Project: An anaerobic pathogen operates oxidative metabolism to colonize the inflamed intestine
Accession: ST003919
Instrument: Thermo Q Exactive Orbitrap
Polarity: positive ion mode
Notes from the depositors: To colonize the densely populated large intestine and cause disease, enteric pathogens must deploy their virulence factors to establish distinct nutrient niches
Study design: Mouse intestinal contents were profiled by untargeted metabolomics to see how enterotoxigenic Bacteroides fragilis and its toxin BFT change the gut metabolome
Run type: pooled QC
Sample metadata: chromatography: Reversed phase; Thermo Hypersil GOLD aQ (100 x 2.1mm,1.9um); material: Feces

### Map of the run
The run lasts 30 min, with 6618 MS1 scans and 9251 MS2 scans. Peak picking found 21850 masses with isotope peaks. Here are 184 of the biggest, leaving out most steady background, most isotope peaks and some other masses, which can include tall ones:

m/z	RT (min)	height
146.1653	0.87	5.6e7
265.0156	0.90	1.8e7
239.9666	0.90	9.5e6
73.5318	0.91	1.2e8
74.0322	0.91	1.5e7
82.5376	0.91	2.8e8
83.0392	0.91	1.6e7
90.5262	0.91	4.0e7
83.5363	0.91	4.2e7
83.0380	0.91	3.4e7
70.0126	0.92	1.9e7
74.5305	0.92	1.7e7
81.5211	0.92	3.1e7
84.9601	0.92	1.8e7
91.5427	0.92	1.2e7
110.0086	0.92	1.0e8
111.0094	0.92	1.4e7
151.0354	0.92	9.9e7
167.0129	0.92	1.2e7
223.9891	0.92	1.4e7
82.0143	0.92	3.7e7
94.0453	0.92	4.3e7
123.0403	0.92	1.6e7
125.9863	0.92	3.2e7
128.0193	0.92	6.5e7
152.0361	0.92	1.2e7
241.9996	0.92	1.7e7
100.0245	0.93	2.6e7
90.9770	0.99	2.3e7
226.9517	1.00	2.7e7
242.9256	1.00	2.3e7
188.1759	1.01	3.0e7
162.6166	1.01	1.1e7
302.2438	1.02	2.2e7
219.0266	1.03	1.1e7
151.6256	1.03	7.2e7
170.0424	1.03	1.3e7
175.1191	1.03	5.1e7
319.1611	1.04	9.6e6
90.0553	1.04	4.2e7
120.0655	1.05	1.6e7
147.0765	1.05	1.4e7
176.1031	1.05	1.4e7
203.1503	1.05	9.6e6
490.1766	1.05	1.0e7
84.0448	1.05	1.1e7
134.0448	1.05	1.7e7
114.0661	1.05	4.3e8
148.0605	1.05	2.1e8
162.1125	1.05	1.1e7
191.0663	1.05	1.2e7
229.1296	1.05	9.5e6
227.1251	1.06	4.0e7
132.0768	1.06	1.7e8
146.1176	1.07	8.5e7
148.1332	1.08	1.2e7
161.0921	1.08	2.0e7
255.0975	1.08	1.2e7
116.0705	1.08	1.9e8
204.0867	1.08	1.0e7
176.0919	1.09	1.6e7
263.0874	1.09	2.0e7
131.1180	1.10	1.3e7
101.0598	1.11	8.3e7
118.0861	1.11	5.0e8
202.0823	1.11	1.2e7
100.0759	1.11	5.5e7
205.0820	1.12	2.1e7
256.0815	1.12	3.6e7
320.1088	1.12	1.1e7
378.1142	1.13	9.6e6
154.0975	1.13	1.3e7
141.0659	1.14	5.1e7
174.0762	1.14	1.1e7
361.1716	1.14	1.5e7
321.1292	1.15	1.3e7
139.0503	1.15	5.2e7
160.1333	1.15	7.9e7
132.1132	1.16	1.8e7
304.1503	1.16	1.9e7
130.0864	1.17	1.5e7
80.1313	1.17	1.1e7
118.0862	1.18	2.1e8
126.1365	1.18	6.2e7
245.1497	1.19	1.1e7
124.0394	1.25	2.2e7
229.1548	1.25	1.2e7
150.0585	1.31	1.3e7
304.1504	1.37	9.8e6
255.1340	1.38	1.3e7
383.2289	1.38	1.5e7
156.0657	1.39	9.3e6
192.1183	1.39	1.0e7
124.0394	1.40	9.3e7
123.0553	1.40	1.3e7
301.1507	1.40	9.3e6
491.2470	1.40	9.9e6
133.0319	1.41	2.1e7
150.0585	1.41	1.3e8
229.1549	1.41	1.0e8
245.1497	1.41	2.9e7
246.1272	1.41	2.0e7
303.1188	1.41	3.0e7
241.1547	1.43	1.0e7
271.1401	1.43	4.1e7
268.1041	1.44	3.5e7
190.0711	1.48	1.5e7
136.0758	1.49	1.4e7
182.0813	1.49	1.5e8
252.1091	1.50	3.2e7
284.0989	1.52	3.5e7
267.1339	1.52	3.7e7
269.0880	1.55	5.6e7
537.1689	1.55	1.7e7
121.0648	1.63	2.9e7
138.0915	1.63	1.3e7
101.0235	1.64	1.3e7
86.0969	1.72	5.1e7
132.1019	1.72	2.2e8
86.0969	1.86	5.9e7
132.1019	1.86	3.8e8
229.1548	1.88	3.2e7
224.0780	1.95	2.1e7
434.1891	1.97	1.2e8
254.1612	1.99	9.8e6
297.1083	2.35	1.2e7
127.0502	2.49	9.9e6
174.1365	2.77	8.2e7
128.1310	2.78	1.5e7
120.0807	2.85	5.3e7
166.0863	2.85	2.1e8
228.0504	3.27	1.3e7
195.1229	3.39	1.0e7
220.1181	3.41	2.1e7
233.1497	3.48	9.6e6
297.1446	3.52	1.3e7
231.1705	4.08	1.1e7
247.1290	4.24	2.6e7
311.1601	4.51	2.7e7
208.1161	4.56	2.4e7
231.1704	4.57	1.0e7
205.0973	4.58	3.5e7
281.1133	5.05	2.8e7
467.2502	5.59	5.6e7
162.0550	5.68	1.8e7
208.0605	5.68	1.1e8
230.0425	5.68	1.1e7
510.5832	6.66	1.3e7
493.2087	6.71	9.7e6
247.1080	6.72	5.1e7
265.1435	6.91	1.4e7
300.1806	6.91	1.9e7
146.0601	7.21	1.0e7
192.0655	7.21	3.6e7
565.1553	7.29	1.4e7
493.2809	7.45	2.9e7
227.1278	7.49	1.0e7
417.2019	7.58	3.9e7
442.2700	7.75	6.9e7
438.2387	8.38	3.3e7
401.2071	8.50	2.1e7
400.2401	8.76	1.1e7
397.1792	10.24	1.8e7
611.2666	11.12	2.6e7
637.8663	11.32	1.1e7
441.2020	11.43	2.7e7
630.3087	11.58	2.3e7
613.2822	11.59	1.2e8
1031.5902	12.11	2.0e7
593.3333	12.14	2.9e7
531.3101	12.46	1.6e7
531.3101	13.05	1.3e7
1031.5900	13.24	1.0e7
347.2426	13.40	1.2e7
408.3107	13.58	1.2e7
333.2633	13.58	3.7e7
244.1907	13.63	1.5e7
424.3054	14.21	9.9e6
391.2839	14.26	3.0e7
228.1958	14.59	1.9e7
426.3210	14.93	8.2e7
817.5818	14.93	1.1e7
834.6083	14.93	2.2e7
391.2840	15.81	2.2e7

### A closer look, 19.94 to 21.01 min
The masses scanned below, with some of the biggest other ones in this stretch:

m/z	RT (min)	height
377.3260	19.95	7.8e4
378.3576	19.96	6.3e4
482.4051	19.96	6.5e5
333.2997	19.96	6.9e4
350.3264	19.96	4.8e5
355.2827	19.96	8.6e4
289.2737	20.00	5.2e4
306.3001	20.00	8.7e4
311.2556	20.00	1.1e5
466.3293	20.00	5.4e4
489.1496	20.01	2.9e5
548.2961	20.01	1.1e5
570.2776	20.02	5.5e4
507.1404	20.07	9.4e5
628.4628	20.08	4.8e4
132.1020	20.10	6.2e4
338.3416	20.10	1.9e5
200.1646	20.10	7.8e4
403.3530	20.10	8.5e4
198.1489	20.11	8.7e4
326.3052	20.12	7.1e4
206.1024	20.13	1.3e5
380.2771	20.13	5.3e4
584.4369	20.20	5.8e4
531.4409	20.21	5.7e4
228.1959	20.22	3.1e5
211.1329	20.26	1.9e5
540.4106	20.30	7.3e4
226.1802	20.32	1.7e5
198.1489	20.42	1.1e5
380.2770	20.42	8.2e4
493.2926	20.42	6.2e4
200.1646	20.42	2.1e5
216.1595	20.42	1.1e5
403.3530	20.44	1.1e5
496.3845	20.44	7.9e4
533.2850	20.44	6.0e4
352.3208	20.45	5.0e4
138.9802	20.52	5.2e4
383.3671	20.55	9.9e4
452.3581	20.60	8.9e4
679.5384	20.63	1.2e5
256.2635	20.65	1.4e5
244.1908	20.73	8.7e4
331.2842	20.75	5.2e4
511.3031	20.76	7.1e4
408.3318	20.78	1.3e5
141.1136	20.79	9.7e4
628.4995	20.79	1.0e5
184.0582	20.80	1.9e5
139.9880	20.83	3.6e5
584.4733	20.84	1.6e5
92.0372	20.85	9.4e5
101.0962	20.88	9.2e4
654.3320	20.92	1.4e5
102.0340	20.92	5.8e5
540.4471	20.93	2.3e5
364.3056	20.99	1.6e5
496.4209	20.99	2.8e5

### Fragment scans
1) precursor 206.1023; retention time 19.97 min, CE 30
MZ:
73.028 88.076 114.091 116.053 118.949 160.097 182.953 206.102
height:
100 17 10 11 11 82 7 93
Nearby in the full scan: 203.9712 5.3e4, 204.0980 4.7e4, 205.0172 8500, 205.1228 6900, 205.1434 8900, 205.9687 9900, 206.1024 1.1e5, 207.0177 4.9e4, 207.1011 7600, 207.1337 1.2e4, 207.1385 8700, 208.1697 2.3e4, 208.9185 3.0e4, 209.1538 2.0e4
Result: Ion C8H16NO5+, likely [M+H]+ of C8H15NO5; structure open. Estimated probability 0.88. Likely class: Carboxylic acids and derivatives.
Peaks:
  73.028 = C3H5O2+ (C5H11NO3 lost)
  88.076 = C4H10NO+ (C4H6O4 lost)
  114.091 = C6H12NO+ (C2H4O4 lost)
  160.097 = C7H14NO3+ (CH2O2 lost)
  206.102 = C8H16NO5+ (precursor)
Chance of each structure for C8H15NO5 [M+H]+:
  O=COCCN(CCO)CCOC=O (in silico): 12%
  other: 88%

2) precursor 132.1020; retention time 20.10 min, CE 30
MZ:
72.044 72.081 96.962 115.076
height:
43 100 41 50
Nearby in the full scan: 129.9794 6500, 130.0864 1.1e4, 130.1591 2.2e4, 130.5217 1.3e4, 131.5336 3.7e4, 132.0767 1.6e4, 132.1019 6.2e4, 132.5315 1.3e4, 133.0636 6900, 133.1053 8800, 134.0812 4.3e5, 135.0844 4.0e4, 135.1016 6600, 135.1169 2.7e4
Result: Composition C6H14NO2+; not identified further. Estimated probability 1.00.
Peaks:
  72.044 = C3H6NO+ (C3H8O lost)
  72.081 = C4H10N+ (C2H4O2 lost)
  115.076 = C6H11O2+ (NH3 lost)
Chance of each structure:
  3-Aminocaproic acid, CCCC(N)CC(=O)O as [M+H]+: 8%
  Methyl tiglate, CC=C(C)C(=O)OC as [M+NH4]+: 4%
  3-(propan-2-ylamino)propanoic acid, CC(C)NCCC(=O)O as [M+H]+: 4%
  other: 84%

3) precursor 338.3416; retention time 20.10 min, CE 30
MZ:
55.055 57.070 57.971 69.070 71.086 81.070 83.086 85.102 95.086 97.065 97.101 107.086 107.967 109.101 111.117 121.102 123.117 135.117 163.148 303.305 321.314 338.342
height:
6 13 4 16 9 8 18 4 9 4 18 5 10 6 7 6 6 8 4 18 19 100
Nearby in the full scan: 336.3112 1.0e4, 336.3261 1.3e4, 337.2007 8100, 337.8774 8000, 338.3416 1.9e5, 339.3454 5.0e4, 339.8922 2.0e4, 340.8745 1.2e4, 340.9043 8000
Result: Composition C22H44NO+; not identified further. Estimated probability 1.00. Likely class: Fatty Acyls.
Peaks:
  55.055 = C4H7+
  57.070 = C4H9+
  69.070 = C5H9+
  71.086 = C5H11+
  81.070 = C6H9+
  83.086 = C6H11+
  85.102 = C6H13+
  95.086 = C7H11+
  97.065 = C6H9O+
  97.101 = C7H13+
  107.086 = C8H11+
  109.101 = C8H13+
  111.117 = C8H15+
  121.102 = C9H13+
  123.117 = C9H15+
  135.117 = C10H15+
  163.148 = C12H19+
  303.305 = C22H39+ (H2O + NH3 lost)
  321.314 = C22H41O+ (NH3 lost)
  338.342 = C22H44NO+ (precursor)

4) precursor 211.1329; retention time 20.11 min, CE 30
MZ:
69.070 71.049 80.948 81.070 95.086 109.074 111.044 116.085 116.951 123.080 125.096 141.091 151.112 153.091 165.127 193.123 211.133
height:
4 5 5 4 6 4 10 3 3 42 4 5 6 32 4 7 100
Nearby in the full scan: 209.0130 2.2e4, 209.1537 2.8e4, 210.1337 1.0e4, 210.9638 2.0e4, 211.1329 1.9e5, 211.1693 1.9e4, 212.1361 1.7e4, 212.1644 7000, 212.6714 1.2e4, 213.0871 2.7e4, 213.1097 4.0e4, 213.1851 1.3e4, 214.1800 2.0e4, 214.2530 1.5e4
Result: Composition C12H19O3+; not identified further. Estimated probability 1.00.
Peaks:
  69.070 = C5H9+ (C7H10O3 lost)
  71.049 = C4H7O+ (C8H12O2 lost)
  81.070 = C6H9+ (C6H10O3 lost)
  95.086 = C7H11+ (C5H8O3 lost)
  111.044 = C6H7O2+ (C6H12O lost)
  123.080 = C8H11O+ (C4H8O2 lost)
  125.096 = C8H13O+ (C4H6O2 lost)
  141.091 = C8H13O2+ (C4H6O lost)
  151.112 = C10H15O+ (C2H4O2 lost)
  153.091 = C9H13O2+ (C3H6O lost)
  165.127 = C11H17O+ (CH2O2 lost)
  193.123 = C12H17O2+ (H2O lost)
  211.133 = C12H19O3+ (precursor)

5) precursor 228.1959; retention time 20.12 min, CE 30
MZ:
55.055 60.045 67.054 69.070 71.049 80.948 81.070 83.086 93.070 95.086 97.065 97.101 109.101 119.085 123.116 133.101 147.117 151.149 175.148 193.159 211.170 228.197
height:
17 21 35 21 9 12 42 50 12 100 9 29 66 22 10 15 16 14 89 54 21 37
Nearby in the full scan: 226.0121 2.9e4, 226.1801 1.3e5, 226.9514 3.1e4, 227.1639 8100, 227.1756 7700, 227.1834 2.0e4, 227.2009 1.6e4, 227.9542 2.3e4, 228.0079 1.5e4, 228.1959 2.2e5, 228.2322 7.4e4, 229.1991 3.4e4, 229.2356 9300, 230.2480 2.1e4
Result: Composition C13H26NO2+; not identified further. Estimated probability 1.00. Likely class: Fatty Acyls.
Peaks:
  55.055 = C4H7+ (C9H19NO2 lost)
  60.045 = C2H6NO+ (C11H20O lost)
  67.054 = C5H7+ (C8H19NO2 lost)
  69.070 = C5H9+ (C8H17NO2 lost)
  71.049 = C4H7O+ (C9H19NO lost)
  81.070 = C6H9+ (C7H17NO2 lost)
  83.086 = C6H11+ (C7H15NO2 lost)
  93.070 = C7H9+
  95.086 = C7H11+ (C6H15NO2 lost)
  97.065 = C6H9O+ (C7H17NO lost)
  97.101 = C7H13+ (C6H13NO2 lost)
  109.101 = C8H13+ (C5H13NO2 lost)
  119.085 = C9H11+
  123.116 = C9H15+ (C4H11NO2 lost)
  133.101 = C10H13+
  147.117 = C11H15+
  151.149 = C11H19+ (C2H7NO2 lost)
  175.148 = C13H19+ (2 H2O + NH3 lost)
  193.159 = C13H21O+ (H2O + NH3 lost)
  211.170 = C13H23O2+ (NH3 lost)
  228.197 = C13H26NO2+ (precursor)

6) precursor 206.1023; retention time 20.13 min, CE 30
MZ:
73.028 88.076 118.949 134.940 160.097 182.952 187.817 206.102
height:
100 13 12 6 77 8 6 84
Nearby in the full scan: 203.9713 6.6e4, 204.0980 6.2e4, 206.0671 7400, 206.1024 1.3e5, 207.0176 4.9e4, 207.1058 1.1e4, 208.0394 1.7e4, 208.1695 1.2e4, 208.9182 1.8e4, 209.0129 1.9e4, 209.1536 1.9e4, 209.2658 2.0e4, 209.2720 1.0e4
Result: Ion C8H16NO5+, likely [M+H]+ of C8H15NO5; structure open. Estimated probability 0.87.
Peaks:
  73.028 = C3H5O2+ (C5H11NO3 lost)
  88.076 = C4H10NO+ (C4H6O4 lost)
  160.097 = C7H14NO3+ (CH2O2 lost)
  206.102 = C8H16NO5+ (precursor)
Chance of each structure for C8H15NO5 [M+H]+:
  O=COCCN(CCO)CCOC=O (in silico): 12%
  other: 88%

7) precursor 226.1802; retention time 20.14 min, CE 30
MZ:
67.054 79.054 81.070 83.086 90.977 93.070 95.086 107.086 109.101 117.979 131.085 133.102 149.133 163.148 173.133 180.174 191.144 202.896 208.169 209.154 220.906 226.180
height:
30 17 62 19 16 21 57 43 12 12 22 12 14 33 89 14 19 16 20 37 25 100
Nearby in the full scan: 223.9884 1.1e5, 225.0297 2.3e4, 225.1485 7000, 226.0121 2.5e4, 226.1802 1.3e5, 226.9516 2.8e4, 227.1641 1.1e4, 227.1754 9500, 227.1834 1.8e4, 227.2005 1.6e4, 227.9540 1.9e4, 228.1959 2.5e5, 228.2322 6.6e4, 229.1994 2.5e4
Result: Composition C13H24NO2+; not identified further. Estimated probability 0.98.
Peaks:
  67.054 = C5H7+ (C8H17NO2 lost)
  79.054 = C6H7+ (C7H17NO2 lost)
  81.070 = C6H9+ (C7H15NO2 lost)
  83.086 = C6H11+ (C7H13NO2 lost)
  93.070 = C7H9+ (C6H15NO2 lost)
  95.086 = C7H11+ (C6H13NO2 lost)
  107.086 = C8H11+ (C5H13NO2 lost)
  109.101 = C8H13+ (C5H11NO2 lost)
  131.085 = C10H11+
  133.102 = C10H13+
  149.133 = C11H17+ (C2H7NO2 lost)
  163.148 = C12H19+ (CH5NO2 lost)
  173.133 = C13H17+ (2 H2O + NH3 lost)
  180.174 = C12H22N+ (CH2O2 lost)
  191.144 = C13H19O+ (H2O + NH3 lost)
  208.169 = C13H22NO+ (H2O lost)
  209.154 = C13H21O2+ (NH3 lost)
  226.180 = C13H24NO2+ (precursor)

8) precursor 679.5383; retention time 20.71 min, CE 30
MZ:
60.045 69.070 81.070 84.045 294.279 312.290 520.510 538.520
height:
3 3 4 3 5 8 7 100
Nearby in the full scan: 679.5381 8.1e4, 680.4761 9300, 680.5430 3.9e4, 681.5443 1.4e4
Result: Likely the lipid PE-Cer 34:0;O3 (C36H75N2O7P, [M+H]+). Estimated probability 0.71.
Peaks:
  81.070 = C6H9+
  294.279 = C19H36NO+
  312.290 = C19H38NO2+
  520.510 = C34H66NO2+
  538.520 = C34H68NO3+ (C2H8NO4P lost)

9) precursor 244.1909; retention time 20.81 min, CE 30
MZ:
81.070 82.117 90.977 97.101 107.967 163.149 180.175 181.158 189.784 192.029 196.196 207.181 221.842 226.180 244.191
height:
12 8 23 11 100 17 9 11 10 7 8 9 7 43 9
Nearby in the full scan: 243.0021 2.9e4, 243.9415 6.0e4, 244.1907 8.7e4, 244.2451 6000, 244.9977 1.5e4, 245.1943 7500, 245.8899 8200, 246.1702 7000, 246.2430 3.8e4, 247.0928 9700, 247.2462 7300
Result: Ion C13H26NO3+, likely [M+H]+ of C13H25NO3; structure open. Much of the strong signal is not assigned to this ion.

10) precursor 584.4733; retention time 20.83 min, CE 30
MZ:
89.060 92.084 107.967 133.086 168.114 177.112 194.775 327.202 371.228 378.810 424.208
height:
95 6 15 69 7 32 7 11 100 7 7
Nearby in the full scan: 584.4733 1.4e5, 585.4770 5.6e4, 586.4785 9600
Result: [M+NH4]+ of C30H62O9; a weak lead is CCCCCCCCCCCCCCOCCOCCOCCOCCOCCOCCOCCOCCO or something close to it. Estimated probability 0.58. Likely class: Organooxygen compounds.
Peaks:
  89.060 = C4H9O2+
  133.086 = C6H13O3+
  177.112 = C8H17O4+
  327.202 = C14H31O8+
  371.228 = C16H35O9+

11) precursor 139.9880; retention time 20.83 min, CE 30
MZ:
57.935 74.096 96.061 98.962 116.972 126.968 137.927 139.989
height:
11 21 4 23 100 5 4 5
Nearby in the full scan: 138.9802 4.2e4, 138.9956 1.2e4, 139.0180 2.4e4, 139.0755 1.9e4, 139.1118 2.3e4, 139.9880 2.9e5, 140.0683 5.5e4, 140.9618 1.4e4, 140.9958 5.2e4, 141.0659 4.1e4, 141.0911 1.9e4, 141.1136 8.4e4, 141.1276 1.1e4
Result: Reads as inorganic or metal-containing ion. This scan alone may not settle the call. Estimated probability 0.78.

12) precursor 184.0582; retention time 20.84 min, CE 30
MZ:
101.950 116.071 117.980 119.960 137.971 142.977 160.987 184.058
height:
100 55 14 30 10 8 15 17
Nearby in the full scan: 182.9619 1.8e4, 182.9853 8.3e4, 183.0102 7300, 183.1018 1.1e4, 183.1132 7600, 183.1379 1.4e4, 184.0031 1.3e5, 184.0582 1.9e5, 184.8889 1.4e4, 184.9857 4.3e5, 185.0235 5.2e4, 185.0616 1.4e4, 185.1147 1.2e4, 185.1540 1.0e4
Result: Reads as inorganic or metal-containing ion. Estimated probability 0.80.

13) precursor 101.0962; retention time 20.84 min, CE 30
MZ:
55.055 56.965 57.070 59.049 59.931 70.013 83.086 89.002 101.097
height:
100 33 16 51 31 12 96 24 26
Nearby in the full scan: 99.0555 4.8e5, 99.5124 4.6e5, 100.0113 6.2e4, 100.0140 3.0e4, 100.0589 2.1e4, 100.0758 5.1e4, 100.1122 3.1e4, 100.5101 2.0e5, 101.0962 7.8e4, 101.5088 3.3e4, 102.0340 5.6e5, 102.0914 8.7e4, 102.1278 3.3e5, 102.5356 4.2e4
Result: Ion C6H13O+, likely [M+H]+ of C6H12O; structure open. Estimated probability 0.90. The spectrum may be mixed.
Peaks:
  55.055 = C4H7+ (C2H6O lost)
  57.070 = C4H9+ (C2H4O lost)
  59.049 = C3H7O+ (C3H6 lost)
  83.086 = C6H11+ (H2O lost)
  101.097 = C6H13O+ (precursor)
Chance of each structure for C6H12O [M+H]+:
  Methyl isobutyl ketone, CC(=O)CC(C)C: 34%
  3-Hexen-1-ol, CCC=CCCO: 3%
  Ethyl isopropyl ketone, CCC(=O)C(C)C: 3%
  other: 60%

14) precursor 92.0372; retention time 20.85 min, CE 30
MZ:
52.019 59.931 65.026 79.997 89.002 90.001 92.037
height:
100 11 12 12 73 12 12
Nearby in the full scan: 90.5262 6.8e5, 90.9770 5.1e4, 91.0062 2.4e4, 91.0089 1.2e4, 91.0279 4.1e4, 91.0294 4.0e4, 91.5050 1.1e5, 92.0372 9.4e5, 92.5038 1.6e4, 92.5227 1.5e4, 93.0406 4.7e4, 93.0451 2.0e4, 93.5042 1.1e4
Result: Losses from the precursor: HCN to 65.026. Low-mass fragments fit 52.019 C3H2N+. Formula: undetermined. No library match.

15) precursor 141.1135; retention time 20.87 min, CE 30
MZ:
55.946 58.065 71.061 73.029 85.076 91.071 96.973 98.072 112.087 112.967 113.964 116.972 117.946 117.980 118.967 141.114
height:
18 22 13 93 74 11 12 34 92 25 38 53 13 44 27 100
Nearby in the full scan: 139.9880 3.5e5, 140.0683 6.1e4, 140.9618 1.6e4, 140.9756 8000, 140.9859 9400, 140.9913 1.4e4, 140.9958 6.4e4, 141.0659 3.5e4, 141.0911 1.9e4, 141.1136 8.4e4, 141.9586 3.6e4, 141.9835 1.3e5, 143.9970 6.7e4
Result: Composition C6H13N4+; not identified further. The spectrum may be mixed.

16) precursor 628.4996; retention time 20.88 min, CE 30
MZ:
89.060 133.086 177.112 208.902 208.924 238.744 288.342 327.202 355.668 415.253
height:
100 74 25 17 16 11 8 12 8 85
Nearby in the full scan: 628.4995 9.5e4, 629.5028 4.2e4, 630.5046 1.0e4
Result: [M+NH4]+ of C32H66O10; a weak lead is CCCCCCCCCCCCCCOCCOCCOCCOCCOCCOCCOCCOCCOCCO or something close to it. Estimated probability 0.63. Likely class: Organooxygen compounds.
Peaks:
  89.060 = C4H9O2+
  133.086 = C6H13O3+
  177.112 = C8H17O4+
  327.202 = C14H31O8+
  415.253 = C18H39O10+

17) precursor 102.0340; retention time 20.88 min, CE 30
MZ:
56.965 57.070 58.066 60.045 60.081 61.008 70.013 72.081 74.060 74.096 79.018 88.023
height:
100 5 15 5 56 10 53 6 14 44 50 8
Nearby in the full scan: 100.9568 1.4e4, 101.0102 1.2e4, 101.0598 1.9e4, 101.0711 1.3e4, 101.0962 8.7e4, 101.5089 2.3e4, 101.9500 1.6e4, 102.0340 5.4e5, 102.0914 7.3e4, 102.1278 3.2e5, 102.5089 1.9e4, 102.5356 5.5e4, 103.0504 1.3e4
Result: Formula: undetermined. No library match. The spectrum may be mixed.

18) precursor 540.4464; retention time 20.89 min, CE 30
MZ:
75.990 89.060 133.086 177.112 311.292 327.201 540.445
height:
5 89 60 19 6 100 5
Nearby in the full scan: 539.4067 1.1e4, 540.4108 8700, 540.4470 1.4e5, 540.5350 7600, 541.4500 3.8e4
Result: [M+NH4]+ of C28H58O8; a weak lead is CCCCCCCCCCCCCCOCCOCCOCCOCCOCCOCCOCCO or something close to it. Estimated probability 0.61. Likely class: Organooxygen compounds.
Peaks:
  327.201 = C14H31O8+
  540.445 = C28H62NO8+ (precursor)

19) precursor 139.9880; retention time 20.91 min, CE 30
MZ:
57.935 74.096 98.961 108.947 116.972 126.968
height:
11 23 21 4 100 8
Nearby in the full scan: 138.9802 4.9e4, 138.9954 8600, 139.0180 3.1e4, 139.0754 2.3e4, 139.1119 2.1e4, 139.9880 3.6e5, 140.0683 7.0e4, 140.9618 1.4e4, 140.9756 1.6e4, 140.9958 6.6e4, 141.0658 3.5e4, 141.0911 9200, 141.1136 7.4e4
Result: Likely nickel adduct ion: NiC4H6N2+. Estimated probability 0.60.

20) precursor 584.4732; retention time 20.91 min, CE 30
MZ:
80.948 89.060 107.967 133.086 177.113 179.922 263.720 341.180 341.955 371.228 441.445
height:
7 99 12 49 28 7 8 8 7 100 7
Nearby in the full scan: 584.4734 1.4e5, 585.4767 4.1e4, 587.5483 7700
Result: [M+NH4]+ of C30H62O9; a weak lead is CCCCCCCCCCCCCCOCCOCCOCCOCCOCCOCCOCCOCCO or something close to it. Estimated probability 0.58. Likely class: Organooxygen compounds.
Peaks:
  89.060 = C4H9O2+
  133.086 = C6H13O3+
  177.113 = C8H17O4+
  371.228 = C16H35O9+

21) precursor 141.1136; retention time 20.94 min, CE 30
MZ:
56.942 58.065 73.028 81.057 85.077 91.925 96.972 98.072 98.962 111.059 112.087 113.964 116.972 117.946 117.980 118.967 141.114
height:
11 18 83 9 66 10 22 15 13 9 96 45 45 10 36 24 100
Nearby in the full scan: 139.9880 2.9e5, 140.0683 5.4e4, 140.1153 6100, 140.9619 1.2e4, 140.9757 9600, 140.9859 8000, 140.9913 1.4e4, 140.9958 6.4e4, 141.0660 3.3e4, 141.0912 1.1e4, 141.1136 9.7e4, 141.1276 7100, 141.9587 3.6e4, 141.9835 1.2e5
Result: C6H12N4, seen as [M+H]+; assigned to Methenamine, C1N2CN3CN1CN(C2)C3. The spectrum may be mixed.

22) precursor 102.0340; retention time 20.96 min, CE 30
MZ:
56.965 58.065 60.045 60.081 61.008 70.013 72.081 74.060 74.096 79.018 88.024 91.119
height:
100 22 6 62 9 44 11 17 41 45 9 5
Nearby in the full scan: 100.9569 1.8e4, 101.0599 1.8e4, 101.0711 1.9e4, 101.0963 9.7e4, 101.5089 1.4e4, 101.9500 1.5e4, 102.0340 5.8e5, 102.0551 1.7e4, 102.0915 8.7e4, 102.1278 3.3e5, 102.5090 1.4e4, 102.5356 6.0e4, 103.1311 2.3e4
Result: Formula: undetermined. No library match.

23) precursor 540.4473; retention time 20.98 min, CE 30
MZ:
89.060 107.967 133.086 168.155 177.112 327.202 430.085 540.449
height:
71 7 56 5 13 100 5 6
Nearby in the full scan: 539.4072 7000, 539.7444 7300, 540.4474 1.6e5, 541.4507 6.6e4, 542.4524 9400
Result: [M+NH4]+ of C28H58O8; a weak lead is CCCCCCCCCCCCCCOCCOCCOCCOCCOCCOCCOCCO or something close to it. Estimated probability 0.60. Likely class: Organooxygen compounds.
Peaks:
  327.202 = C14H31O8+
  540.449 = C28H62NO8+ (precursor)

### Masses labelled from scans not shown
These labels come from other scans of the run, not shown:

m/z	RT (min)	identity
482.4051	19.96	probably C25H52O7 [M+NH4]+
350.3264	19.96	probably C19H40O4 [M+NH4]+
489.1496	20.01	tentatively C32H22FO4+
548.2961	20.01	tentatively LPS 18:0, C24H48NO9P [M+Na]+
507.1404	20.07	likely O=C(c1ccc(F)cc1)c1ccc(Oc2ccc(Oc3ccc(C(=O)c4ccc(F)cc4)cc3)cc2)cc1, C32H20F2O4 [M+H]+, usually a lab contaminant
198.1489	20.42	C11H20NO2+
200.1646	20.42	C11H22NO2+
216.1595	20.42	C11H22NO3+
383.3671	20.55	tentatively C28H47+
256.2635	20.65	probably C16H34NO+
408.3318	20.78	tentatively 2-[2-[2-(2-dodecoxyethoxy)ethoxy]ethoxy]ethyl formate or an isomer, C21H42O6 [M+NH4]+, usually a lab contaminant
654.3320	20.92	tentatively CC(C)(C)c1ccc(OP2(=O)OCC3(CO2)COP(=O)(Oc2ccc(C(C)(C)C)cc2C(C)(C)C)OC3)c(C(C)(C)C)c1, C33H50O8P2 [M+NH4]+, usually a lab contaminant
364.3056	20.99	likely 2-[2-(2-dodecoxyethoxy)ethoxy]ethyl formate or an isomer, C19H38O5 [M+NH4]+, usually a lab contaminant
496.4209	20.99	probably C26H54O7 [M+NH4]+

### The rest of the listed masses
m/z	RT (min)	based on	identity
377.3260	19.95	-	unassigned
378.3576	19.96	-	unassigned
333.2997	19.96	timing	probably [M+H]+ of the molecule that gives 350.3264 (C19H40O4)
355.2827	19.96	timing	probably [M+Na]+ of the molecule that gives 350.3264 (C19H40O4)
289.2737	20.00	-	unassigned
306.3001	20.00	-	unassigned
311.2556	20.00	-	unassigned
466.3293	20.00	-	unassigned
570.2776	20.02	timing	probably [M+2Na-H]+ of the molecule that gives 548.2961 (tentatively LPS 18:0)
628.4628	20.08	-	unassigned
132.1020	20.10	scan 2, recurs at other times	C6H14NO2+ (perhaps background, or a peak's tail)
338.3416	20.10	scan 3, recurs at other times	C22H44NO+ (perhaps background, or a peak's tail)
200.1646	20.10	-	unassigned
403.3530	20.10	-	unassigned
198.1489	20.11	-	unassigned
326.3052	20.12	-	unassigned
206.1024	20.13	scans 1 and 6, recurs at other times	probably C8H15NO5 [M+H]+ (perhaps background, or a peak's tail)
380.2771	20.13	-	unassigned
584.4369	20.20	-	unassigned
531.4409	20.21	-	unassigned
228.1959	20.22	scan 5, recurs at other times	C13H26NO2+ (perhaps background, or a peak's tail)
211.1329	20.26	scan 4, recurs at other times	C12H19O3+ (perhaps background, or a peak's tail)
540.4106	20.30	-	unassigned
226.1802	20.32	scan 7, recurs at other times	C13H24NO2+ (perhaps background, or a peak's tail)
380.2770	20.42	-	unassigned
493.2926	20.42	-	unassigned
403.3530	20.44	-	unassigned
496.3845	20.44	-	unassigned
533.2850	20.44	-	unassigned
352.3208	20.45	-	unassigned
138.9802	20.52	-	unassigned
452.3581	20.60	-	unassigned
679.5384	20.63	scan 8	likely PE-Cer 34:0;O3, C36H75N2O7P [M+H]+
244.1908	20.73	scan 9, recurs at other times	probably C13H25NO3 [M+H]+ (the spectrum may be mixed) (perhaps background, or a peak's tail)
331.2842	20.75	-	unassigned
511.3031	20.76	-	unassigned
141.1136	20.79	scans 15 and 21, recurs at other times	likely Methenamine, C6H12N4 [M+H]+ (the spectrum may be mixed), usually a lab contaminant (perhaps background, or a peak's tail)
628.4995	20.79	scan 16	tentatively CCCCCCCCCCCCCCOCCOCCOCCOCCOCCOCCOCCOCCOCCO or an isomer, C32H66O10 [M+NH4]+, usually a lab contaminant
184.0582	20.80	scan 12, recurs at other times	probably an inorganic or metal-containing ion (perhaps background, or a peak's tail)
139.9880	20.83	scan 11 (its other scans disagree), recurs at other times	probably an inorganic or metal-containing ion (perhaps background, or a peak's tail)
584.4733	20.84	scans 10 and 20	tentatively CCCCCCCCCCCCCCOCCOCCOCCOCCOCCOCCOCCOCCO or an isomer, C30H62O9 [M+NH4]+, usually a lab contaminant
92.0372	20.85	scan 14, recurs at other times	unassigned (perhaps background, or a peak's tail)
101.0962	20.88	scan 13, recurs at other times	probably C6H12O [M+H]+ (the spectrum may be mixed) (perhaps background, or a peak's tail)
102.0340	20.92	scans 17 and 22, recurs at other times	unassigned (perhaps background, or a peak's tail)
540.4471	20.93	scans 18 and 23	tentatively CCCCCCCCCCCCCCOCCOCCOCCOCCOCCOCCOCCO or an isomer, C28H58O8 [M+NH4]+, usually a lab contaminant

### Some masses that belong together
- At 19.96 min, 3 masses probably come from one molecule, C19H40O4: 350.3264 [M+NH4]+, 333.2997 [M+H]+ and 355.2827 [M+Na]+.
- At 20.01 min, 2 masses probably come from one molecule, tentatively LPS 18:0 (C24H48NO9P): 548.2961 [M+Na]+ and 570.2776 [M+2Na-H]+.